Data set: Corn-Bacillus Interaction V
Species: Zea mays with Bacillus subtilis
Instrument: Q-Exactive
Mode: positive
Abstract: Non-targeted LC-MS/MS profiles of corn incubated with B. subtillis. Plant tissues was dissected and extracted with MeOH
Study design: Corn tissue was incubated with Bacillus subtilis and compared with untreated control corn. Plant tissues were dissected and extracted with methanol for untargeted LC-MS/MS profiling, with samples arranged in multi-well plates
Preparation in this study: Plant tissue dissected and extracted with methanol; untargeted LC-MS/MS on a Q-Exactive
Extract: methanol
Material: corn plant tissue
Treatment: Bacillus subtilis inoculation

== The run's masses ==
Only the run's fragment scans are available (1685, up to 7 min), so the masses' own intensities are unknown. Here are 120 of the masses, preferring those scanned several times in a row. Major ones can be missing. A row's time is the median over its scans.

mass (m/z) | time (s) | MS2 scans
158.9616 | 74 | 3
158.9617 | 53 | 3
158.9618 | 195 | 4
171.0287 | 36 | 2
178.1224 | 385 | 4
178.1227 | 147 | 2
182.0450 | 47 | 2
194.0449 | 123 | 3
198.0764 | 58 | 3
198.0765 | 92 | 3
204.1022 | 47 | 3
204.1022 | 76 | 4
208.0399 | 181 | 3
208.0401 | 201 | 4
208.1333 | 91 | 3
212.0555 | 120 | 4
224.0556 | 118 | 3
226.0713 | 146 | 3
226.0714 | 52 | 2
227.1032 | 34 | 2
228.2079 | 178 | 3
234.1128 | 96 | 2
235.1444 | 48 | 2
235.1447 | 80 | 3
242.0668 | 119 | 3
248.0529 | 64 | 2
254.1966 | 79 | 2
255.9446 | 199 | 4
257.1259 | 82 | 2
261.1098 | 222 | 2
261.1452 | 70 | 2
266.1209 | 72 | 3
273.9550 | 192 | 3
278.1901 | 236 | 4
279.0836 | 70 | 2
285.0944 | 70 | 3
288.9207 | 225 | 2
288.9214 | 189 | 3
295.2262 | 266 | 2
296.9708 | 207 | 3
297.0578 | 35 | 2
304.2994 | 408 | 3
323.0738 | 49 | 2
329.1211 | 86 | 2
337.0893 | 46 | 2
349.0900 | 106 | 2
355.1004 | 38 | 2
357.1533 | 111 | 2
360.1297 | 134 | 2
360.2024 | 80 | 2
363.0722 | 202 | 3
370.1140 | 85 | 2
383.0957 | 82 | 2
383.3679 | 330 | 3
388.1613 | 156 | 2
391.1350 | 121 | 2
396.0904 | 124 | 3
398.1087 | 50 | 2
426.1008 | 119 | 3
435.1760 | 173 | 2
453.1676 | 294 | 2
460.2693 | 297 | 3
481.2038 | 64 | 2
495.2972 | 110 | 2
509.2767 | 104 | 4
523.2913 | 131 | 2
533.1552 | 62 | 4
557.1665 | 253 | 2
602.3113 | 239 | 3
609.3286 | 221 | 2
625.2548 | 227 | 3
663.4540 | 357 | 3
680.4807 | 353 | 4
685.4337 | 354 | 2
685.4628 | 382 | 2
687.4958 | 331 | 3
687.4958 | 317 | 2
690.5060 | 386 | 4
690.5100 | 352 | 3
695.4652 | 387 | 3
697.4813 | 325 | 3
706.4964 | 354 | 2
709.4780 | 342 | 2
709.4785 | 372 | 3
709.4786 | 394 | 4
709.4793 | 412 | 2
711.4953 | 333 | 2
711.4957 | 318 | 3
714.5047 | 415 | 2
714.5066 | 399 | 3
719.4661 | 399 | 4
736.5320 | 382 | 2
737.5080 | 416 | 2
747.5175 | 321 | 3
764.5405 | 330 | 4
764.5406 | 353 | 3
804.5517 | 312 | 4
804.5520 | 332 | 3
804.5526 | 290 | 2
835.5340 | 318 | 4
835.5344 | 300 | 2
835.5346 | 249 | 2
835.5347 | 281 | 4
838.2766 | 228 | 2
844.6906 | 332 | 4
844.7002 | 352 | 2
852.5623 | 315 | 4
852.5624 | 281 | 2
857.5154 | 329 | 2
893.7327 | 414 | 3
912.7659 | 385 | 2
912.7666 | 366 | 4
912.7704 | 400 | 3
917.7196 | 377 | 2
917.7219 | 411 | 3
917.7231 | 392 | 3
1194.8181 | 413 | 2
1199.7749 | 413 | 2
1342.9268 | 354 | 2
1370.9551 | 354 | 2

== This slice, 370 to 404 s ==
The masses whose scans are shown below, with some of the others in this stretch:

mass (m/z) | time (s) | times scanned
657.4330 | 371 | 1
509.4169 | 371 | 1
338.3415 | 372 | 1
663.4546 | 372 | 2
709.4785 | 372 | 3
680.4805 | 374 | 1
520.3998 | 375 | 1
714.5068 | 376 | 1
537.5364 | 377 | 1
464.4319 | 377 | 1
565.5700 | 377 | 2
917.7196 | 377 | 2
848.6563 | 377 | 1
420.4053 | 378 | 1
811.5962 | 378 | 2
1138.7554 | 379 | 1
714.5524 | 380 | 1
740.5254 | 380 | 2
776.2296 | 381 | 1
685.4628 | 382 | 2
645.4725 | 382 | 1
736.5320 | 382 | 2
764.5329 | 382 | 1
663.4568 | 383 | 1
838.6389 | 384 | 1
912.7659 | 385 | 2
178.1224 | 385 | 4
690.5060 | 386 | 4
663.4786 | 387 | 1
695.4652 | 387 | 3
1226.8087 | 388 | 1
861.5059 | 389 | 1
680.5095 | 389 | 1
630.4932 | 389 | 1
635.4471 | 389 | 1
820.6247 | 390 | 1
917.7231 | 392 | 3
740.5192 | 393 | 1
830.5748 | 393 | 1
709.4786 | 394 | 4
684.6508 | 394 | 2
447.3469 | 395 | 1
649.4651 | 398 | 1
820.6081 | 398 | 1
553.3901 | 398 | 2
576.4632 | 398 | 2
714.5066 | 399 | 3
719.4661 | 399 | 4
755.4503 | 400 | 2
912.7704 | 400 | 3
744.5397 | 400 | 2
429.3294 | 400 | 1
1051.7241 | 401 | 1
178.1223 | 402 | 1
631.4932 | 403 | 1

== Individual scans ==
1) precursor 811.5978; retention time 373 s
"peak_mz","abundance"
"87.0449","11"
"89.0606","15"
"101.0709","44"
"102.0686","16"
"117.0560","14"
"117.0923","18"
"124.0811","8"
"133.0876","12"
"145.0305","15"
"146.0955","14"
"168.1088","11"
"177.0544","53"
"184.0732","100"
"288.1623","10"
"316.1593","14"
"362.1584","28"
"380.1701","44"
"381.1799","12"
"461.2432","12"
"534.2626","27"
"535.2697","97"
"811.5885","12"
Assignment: By mass alone: 101.0709 C4H9N2O+, 89.0606 C4H9O2+, 87.0449 C4H7O2+. Possible markers: 89.0606 (polyethylene glycol unit). No formula scored well. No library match.

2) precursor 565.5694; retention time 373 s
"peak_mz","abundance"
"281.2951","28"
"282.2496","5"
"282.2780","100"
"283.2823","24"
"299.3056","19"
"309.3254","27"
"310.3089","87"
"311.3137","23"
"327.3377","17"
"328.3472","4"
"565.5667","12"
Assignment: [M+H]+ of C36H72N2O2; probably N-[2-(hexadecanoylamino)ethyl]octadecanamide, CCCCCCCCCCCCCCCCCC(=O)NCCNC(=O)CCCCCCCCCCCCCCC or a near isomer. (p = 0.73). Class: Fatty Acyls.
Fragment ions: 281.2951 = C18H37N2+; 282.2780 = C18H36NO+; 299.3056 = C18H39N2O+; 309.3254 = C20H41N2+; 310.3089 = C20H40NO+; 327.3377 = C20H43N2O+; 565.5667 = C36H73N2O2+ (precursor)

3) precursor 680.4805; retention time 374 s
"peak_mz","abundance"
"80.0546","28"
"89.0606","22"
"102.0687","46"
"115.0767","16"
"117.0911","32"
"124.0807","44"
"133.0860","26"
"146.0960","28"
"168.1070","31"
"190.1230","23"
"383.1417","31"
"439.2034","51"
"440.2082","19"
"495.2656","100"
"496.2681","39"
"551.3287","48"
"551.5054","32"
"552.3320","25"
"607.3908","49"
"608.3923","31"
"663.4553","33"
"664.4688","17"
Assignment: Ion formula probably C42H67NO4P+. (p = 0.64).
Fragment ions: 190.1230 = C12H16NO+; 383.1417 = C22H24O4P+; 439.2034 = C26H32O4P+; 495.2656 = C30H40O4P+ (C12H27N lost); 551.3287 = C34H48O4P+ (C8H19N lost); 551.5054 = C38H65NO+•; 607.3908 = C38H56O4P+ (C4H11N lost); 663.4553 = C42H64O4P+ (NH3 lost)

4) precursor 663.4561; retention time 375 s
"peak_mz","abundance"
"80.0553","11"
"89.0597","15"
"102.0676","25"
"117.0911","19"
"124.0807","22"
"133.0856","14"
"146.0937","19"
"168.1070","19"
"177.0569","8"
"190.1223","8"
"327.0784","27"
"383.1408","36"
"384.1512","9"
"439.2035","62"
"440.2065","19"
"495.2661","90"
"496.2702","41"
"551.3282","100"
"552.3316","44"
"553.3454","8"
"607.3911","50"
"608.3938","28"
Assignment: Formula C42H63O4P, ion [M+H]+. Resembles Tris(2,4-di-tert-butylphenyl)phosphate (CC(C)(C)c1ccc(OP(=O)(Oc2ccc(C(C)(C)C)cc2C(C)(C)C)Oc2ccc(C(C)(C)C)cc2C(C)(C)C)c(C(C)(C)C)c1) but not peak for peak; possibly an isomer. Class: Organic acids and derivatives > Organic phosphoric acids and derivatives.
Fragment ions: 327.0784 = C18H16O4P+; 383.1408 = C22H24O4P+; 439.2035 = C26H32O4P+; 495.2661 = C30H40O4P+ (C12H24 lost); 551.3282 = C34H48O4P+ (C8H16 lost); 607.3911 = C38H56O4P+ (C4H8 lost)

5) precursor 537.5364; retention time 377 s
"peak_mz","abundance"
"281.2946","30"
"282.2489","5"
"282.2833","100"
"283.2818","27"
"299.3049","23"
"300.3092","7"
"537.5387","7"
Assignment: Ion formula probably C34H69N2O2+. The call may need more than this one scan. Some main peaks are unassigned, so the spectrum may be mixed.

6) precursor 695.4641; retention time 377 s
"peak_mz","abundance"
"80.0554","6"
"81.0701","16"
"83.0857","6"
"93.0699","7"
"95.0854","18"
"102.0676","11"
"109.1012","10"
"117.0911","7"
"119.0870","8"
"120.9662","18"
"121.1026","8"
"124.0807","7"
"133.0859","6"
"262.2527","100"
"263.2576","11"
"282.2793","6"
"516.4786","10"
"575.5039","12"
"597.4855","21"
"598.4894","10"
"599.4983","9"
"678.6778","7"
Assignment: Ion formula probably C37H69NaO8P+. Some main peaks are unassigned, so the spectrum may be mixed.

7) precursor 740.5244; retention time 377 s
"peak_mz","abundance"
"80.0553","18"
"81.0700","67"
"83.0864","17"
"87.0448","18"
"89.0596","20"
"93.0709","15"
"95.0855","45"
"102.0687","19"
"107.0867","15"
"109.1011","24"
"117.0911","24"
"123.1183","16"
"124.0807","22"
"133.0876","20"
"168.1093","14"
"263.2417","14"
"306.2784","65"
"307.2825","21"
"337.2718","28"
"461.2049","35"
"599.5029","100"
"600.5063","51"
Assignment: Lipid: PE 36:4 (C41H74NO8P, [M+H]+).
Fragment ions: 81.0700 = C6H9+; 83.0864 = C6H11+; 87.0448 = C4H7O2+; 93.0709 = C7H9+; 95.0855 = C7H11+; 109.1011 = C8H13+; 117.0911 = C6H13O2+; 306.2784 = C20H36NO+; 337.2718 = C21H37O3+; 599.5029 = C39H67O4+ (C2H8NO4P lost)

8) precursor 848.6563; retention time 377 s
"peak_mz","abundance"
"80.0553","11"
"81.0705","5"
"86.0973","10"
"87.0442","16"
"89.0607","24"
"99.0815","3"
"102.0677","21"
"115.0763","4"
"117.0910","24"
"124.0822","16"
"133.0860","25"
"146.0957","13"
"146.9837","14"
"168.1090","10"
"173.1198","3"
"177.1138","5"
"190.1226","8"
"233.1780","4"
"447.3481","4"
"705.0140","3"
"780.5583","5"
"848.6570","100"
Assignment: Likely the lipid HexCer 42:2;O3 (C48H91NO9, [M+Na]+). This ion alone may not settle the call. (p = 0.77).
Fragment ions: 81.0705 = C6H9+; 86.0973 = C5H12N+; 87.0442 = C4H7O2+; 99.0815 = C6H11O+; 115.0763 = C6H11O2+; 117.0910 = C6H13O2+; 146.0957 = C10H12N+; 173.1198 = C12H15N+•; 190.1226 = C12H16NO+; 233.1780 = C15H23NO+•; 447.3481 = C28H47O4+; 848.6570 = C48H91NNaO9+ (precursor)

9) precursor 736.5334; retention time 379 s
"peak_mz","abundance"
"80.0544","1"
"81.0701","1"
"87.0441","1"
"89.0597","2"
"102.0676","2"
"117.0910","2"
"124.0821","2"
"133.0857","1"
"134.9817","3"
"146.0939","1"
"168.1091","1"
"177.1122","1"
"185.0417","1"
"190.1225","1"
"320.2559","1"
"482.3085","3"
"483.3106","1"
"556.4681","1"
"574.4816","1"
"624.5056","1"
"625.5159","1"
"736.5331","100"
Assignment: Ion C40H75NNaO9+, likely [M+Na]+ of C40H75NO9; structure open. (p = 0.91). Class: Sphingolipids.
Fragment ions: 81.0701 = C6H9+; 87.0441 = C4H7O2+; 117.0910 = C6H13O2+; 146.0939 = C8H13NNa+; 185.0417 = C6H10NaO5+; 190.1225 = C12H16NO+; 320.2559 = C18H35NNaO2+; 556.4681 = C34H63NNaO3+ (C6H12O6 lost); 574.4816 = C34H65NNaO4+ (C6H10O5 lost); 624.5056 = C33H70NO9+ (C7H5Na lost); 625.5159 = C39H70NaO4+ (CH5NO5 lost); 736.5331 = C40H75NNaO9+ (precursor)

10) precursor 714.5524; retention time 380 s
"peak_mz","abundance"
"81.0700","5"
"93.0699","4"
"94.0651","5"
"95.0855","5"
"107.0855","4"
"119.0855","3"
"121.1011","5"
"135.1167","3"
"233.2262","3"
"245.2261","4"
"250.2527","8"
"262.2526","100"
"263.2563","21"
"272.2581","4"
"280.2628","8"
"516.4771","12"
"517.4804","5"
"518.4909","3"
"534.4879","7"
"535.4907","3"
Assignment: Comes out with scan 9, and together they fit one molecule, C40H75NO9, as [M+Na]+ there and [M+H]+ here. Tentatively the lipid HexCer 34:2;O3 (C40H75NO9, [M+H]+). (p = 0.51).
Fragment ions: 81.0700 = C6H9+; 94.0651 = C6H8N+; 95.0855 = C7H11+; 121.1011 = C9H13+; 250.2527 = C17H32N+; 262.2526 = C18H32N+; 272.2581 = C16H34NO2+; 280.2628 = C18H34NO+; 516.4771 = C34H62NO2+ (C6H14O7 lost); 534.4879 = C34H64NO3+ (C6H12O6 lost)

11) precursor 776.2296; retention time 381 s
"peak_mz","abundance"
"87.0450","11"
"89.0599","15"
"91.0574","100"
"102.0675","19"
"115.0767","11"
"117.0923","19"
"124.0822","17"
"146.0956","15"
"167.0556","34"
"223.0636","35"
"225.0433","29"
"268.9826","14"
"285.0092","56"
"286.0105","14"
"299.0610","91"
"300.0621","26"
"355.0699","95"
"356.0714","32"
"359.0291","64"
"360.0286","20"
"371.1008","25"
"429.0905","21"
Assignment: Reads as siloxane background ion. (p = 0.95)

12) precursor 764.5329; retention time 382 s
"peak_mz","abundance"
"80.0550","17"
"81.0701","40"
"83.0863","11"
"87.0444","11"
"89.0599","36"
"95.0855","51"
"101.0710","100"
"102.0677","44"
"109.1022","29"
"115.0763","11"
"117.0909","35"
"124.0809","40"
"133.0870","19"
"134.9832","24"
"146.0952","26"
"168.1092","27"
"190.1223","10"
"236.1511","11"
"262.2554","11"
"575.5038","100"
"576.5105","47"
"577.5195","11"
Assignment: By mass alone: 133.0870 C6H13O3+, 115.0763 C6H11O2+, 109.1022 C8H13+, 101.0710 C4H9N2O+, 95.0855 C7H11+, 89.0599 C4H9O2+, 87.0444 C4H7O2+, 83.0863 C6H11+, 81.0701 C6H9+. Possible markers: 133.0870 (polyethylene glycol unit), 89.0599 (polyethylene glycol unit). No formula scored well. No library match.

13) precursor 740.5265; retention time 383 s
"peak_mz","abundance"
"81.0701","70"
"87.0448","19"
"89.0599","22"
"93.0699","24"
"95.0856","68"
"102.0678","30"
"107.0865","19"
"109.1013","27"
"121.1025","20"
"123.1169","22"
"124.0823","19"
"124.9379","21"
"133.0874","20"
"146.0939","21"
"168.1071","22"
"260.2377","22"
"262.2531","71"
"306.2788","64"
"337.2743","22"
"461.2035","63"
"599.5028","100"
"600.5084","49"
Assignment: Level 3: PE 36:4 | C41H74NO8P | [M+H]+. Only the total of carbons and double bonds is known.
Fragment ions: 81.0701 = C6H9+; 87.0448 = C4H7O2+; 93.0699 = C7H9+; 95.0856 = C7H11+; 107.0865 = C8H11+; 109.1013 = C8H13+; 123.1169 = C9H15+; 260.2377 = C18H30N+; 262.2531 = C18H32N+; 306.2788 = C20H36NO+; 337.2743 = C21H37O3+; 599.5028 = C39H67O4+ (C2H8NO4P lost)

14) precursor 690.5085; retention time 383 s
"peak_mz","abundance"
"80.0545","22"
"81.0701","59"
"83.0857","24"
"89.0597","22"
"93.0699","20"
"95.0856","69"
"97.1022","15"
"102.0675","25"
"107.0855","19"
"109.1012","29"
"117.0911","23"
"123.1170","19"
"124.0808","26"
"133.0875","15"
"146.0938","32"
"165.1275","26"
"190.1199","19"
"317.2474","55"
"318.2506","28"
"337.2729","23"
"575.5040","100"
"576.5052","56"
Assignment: The ion is C37H73NO8P+. (p = 0.96). Class: Glycerophospholipids.
Fragment ions: 81.0701 = C6H9+; 83.0857 = C6H11+; 93.0699 = C7H9+; 95.0856 = C7H11+; 97.1022 = C7H13+; 107.0855 = C8H11+; 109.1012 = C8H13+; 117.0911 = C6H13O2+; 123.1170 = C9H15+; 165.1275 = C11H17O+; 317.2474 = C21H33O2+; 337.2729 = C21H37O3+

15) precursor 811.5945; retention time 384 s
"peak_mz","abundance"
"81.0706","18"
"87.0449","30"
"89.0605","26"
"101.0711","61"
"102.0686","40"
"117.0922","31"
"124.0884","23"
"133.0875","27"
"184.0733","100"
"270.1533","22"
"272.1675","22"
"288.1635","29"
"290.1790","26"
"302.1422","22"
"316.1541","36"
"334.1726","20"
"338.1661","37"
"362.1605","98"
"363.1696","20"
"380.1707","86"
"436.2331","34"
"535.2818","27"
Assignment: By mass alone: 101.0711 C4H9N2O+, 89.0605 C4H9O2+, 87.0449 C4H7O2+, 81.0706 C6H9+. Possible markers: 89.0605 (polyethylene glycol unit). No formula scored well. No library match.

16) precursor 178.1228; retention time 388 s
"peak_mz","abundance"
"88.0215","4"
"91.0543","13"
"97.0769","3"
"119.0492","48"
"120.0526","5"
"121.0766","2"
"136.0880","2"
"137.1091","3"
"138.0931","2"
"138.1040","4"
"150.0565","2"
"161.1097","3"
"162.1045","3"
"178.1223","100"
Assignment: The ion is C11H16NO+. (p = 0.96).
Fragment ions: 91.0543 = C7H7+ (C4H9NO lost); 119.0492 = C8H7O+ (C3H9N lost); 178.1223 = C11H16NO+ (precursor)

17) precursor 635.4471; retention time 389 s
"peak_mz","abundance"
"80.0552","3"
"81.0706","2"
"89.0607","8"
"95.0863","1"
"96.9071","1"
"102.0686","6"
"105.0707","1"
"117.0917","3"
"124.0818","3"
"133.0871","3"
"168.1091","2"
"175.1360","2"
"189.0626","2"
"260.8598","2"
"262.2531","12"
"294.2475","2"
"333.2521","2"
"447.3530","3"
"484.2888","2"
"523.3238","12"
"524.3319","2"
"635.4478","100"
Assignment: Ion formula probably C35H64NaO8+. This scan alone may not settle the call.

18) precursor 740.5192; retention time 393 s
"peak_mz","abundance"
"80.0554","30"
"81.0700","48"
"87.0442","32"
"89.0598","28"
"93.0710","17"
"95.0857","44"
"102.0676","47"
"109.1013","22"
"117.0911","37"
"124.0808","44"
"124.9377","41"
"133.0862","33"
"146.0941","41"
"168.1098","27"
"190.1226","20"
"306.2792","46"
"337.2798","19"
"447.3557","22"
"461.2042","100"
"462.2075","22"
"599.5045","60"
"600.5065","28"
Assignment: [M+H]+ of PE 36:4, C41H74NO8P (rule-based lipid annotation).
Fragment ions: 81.0700 = C6H9+; 87.0442 = C4H7O2+; 93.0710 = C7H9+; 95.0857 = C7H11+; 109.1013 = C8H13+; 117.0911 = C6H13O2+; 190.1226 = C12H16NO+; 306.2792 = C20H36NO+; 599.5045 = C39H67O4+ (C2H8NO4P lost)

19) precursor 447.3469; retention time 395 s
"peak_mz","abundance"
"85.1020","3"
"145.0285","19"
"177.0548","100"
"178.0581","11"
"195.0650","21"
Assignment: [M+H]+ of C28H46O4; a weak lead is octadecyl (E)-3-(4-hydroxy-3-methoxyphenyl)prop-2-enoate, CCCCCCCCCCCCCCCCCCOC(=O)C=Cc1ccc(O)c(OC)c1 or something close to it. (p = 0.56). Class: Cinnamic acids and derivatives.
Fragment ions: 145.0285 = C9H5O2+; 177.0548 = C10H9O3+; 195.0650 = C10H11O4+

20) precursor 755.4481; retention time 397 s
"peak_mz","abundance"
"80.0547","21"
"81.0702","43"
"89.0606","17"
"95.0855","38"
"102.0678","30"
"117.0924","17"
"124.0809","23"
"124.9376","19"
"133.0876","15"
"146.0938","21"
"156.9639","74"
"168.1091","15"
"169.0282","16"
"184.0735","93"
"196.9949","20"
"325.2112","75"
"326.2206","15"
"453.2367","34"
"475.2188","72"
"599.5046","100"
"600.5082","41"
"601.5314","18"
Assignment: By mass alone: 95.0855 C7H11+, 89.0606 C4H9O2+, 81.0702 C6H9+. Possible markers: 89.0606 (polyethylene glycol unit). No formula scored well. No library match.

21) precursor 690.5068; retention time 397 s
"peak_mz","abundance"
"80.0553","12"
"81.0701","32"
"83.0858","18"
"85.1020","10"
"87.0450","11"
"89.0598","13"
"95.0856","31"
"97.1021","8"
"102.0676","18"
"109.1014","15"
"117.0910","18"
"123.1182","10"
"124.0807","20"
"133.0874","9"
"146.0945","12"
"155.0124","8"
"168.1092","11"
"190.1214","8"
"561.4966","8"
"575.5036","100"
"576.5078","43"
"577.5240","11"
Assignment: The ion is C37H73NO8P+. (p = 0.96). Class: Glycerophospholipids.
Fragment ions: 81.0701 = C6H9+; 83.0858 = C6H11+; 85.1020 = C6H13+; 87.0450 = C4H7O2+; 95.0856 = C7H11+; 97.1021 = C7H13+; 109.1014 = C8H13+; 117.0910 = C6H13O2+

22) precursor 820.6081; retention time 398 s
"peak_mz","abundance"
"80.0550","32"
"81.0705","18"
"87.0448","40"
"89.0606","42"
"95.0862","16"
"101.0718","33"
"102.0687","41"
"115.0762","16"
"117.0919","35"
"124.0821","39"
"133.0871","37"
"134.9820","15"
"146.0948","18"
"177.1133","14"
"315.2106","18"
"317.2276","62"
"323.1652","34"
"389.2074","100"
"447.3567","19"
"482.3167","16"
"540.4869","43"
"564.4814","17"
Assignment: By mass alone: 117.0919 C6H13O2+, 115.0762 C6H11O2+, 101.0718 C4H9N2O+, 95.0862 C7H11+, 89.0606 C4H9O2+, 87.0448 C4H7O2+, 81.0705 C6H9+. Possible markers: 89.0606 (polyethylene glycol unit). No formula scored well. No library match.

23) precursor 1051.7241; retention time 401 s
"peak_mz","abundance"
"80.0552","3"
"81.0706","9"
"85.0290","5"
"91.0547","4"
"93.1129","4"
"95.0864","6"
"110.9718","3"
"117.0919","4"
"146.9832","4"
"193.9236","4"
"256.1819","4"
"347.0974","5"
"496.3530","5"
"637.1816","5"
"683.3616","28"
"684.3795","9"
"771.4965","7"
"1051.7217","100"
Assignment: By mass alone: 117.0919 C6H13O2+, 95.0864 C7H11+, 91.0547 C7H7+, 85.0290 C4H5O2+, 81.0706 C6H9+. No formula scored well. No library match.

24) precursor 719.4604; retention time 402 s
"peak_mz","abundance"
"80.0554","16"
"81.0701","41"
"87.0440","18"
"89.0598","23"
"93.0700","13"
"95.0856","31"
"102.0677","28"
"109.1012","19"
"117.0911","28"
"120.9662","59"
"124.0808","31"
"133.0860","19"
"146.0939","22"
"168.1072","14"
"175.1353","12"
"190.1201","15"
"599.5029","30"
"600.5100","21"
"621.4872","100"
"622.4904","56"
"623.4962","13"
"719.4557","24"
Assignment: Tentatively the lipid PA 36:4 (C39H69O8P, [M+Na]+). This ion alone may not settle the call. (p = 0.54).
Fragment ions: 81.0701 = C6H9+; 87.0440 = C4H7O2+; 93.0700 = C7H9+; 95.0856 = C7H11+; 109.1012 = C8H13+; 117.0911 = C6H13O2+; 599.5029 = C37H68NaO4+ (C2HO4P lost); 621.4872 = C39H66NaO4+ (H3PO4 lost); 622.4904 = C39H67NaO4+•; 719.4557 = C39H69NaO8P+ (precursor)

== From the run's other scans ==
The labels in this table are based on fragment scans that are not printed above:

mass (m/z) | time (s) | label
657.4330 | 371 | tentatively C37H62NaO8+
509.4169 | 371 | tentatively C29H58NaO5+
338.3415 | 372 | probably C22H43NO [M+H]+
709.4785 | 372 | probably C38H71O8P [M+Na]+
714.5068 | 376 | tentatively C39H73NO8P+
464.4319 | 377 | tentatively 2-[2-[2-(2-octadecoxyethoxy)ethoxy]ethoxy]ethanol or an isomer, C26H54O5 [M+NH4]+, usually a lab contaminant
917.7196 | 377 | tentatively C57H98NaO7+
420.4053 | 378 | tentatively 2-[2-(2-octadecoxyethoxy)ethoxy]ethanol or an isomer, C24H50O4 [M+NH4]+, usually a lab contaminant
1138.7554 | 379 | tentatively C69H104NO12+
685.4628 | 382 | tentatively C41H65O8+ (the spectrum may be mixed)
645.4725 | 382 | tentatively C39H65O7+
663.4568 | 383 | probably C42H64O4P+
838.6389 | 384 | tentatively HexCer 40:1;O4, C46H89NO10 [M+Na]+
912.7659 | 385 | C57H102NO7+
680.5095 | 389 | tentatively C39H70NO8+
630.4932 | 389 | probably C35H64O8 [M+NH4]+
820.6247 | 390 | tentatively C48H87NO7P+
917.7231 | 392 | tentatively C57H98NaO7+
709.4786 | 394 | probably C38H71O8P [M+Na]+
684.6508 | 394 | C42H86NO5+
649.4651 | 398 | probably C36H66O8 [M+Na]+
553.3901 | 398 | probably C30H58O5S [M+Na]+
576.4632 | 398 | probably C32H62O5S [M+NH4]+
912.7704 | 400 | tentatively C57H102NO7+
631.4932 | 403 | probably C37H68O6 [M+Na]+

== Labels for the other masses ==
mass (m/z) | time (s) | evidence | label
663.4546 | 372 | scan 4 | tentatively Tris(2,4-di-tert-butylphenyl)phosphate or an isomer, C42H63O4P [M+H]+, usually a lab contaminant
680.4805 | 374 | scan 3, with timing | probably [M+NH4]+ of the molecule that gives 663.4546 (tentatively Tris(2,4-di-tert-butylphenyl)phosphate or an isomer), usually a lab contaminant
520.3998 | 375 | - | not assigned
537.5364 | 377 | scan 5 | tentatively C34H69N2O2+ (the spectrum may be mixed)
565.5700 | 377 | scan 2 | likely N-[2-(hexadecanoylamino)ethyl]octadecanamide or an isomer, C36H72N2O2 [M+H]+, usually a lab contaminant
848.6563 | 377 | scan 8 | likely HexCer 42:2;O3, C48H91NO9 [M+Na]+
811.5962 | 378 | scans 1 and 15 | not assigned
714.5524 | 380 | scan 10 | tentatively HexCer 34:2;O3, C40H75NO9 [M+H]+
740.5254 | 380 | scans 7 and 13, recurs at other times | PE 36:4, C41H74NO8P [M+H]+ (perhaps background, or a peak's tail)
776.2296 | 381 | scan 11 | probably a siloxane background ion
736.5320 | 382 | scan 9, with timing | probably [M+Na]+ of the molecule that gives 714.5524 (tentatively HexCer 34:2;O3)
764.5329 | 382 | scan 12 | not assigned
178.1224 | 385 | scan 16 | C11H16NO+
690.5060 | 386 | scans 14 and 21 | C37H73NO8P+
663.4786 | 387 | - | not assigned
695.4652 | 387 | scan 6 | tentatively C37H69NaO8P+ (the spectrum may be mixed)
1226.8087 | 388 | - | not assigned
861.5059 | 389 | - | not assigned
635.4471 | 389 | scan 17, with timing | probably [M+Na]+ of the molecule that gives 630.4932 (C35H64O8)
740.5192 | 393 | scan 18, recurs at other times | PE 36:4, C41H74NO8P [M+H]+ (perhaps background, or a peak's tail)
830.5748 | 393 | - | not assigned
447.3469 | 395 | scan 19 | tentatively octadecyl (E)-3-(4-hydroxy-3-methoxyphenyl)prop-2-enoate or an isomer, C28H46O4 [M+H]+
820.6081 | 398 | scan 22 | not assigned
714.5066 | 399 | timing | probably [M+NH4]+ of the molecule that gives 719.4661 (tentatively PA 36:4)
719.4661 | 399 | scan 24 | tentatively PA 36:4, C39H69O8P [M+Na]+
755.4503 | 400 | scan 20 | not assigned
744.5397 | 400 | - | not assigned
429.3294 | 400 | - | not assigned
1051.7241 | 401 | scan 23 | not assigned
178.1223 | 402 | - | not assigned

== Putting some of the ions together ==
- At 372 s, 2 masses probably come from one molecule, tentatively Tris(2,4-di-tert-butylphenyl)phosphate or an isomer (C42H63O4P), usually a lab contaminant: 663.4546 [M+H]+ and 680.4805 [M+NH4]+.
- At 380 s, 2 masses probably come from one molecule, tentatively HexCer 34:2;O3 (C40H75NO9): 714.5524 [M+H]+ and 736.5320 [M+Na]+.
- At 389 s, 2 masses probably come from one molecule, C35H64O8: 630.4932 [M+NH4]+ and 635.4471 [M+Na]+.
- At 399 s, 2 masses probably come from one molecule, tentatively PA 36:4 (C39H69O8P): 719.4661 [M+Na]+ and 714.5066 [M+NH4]+.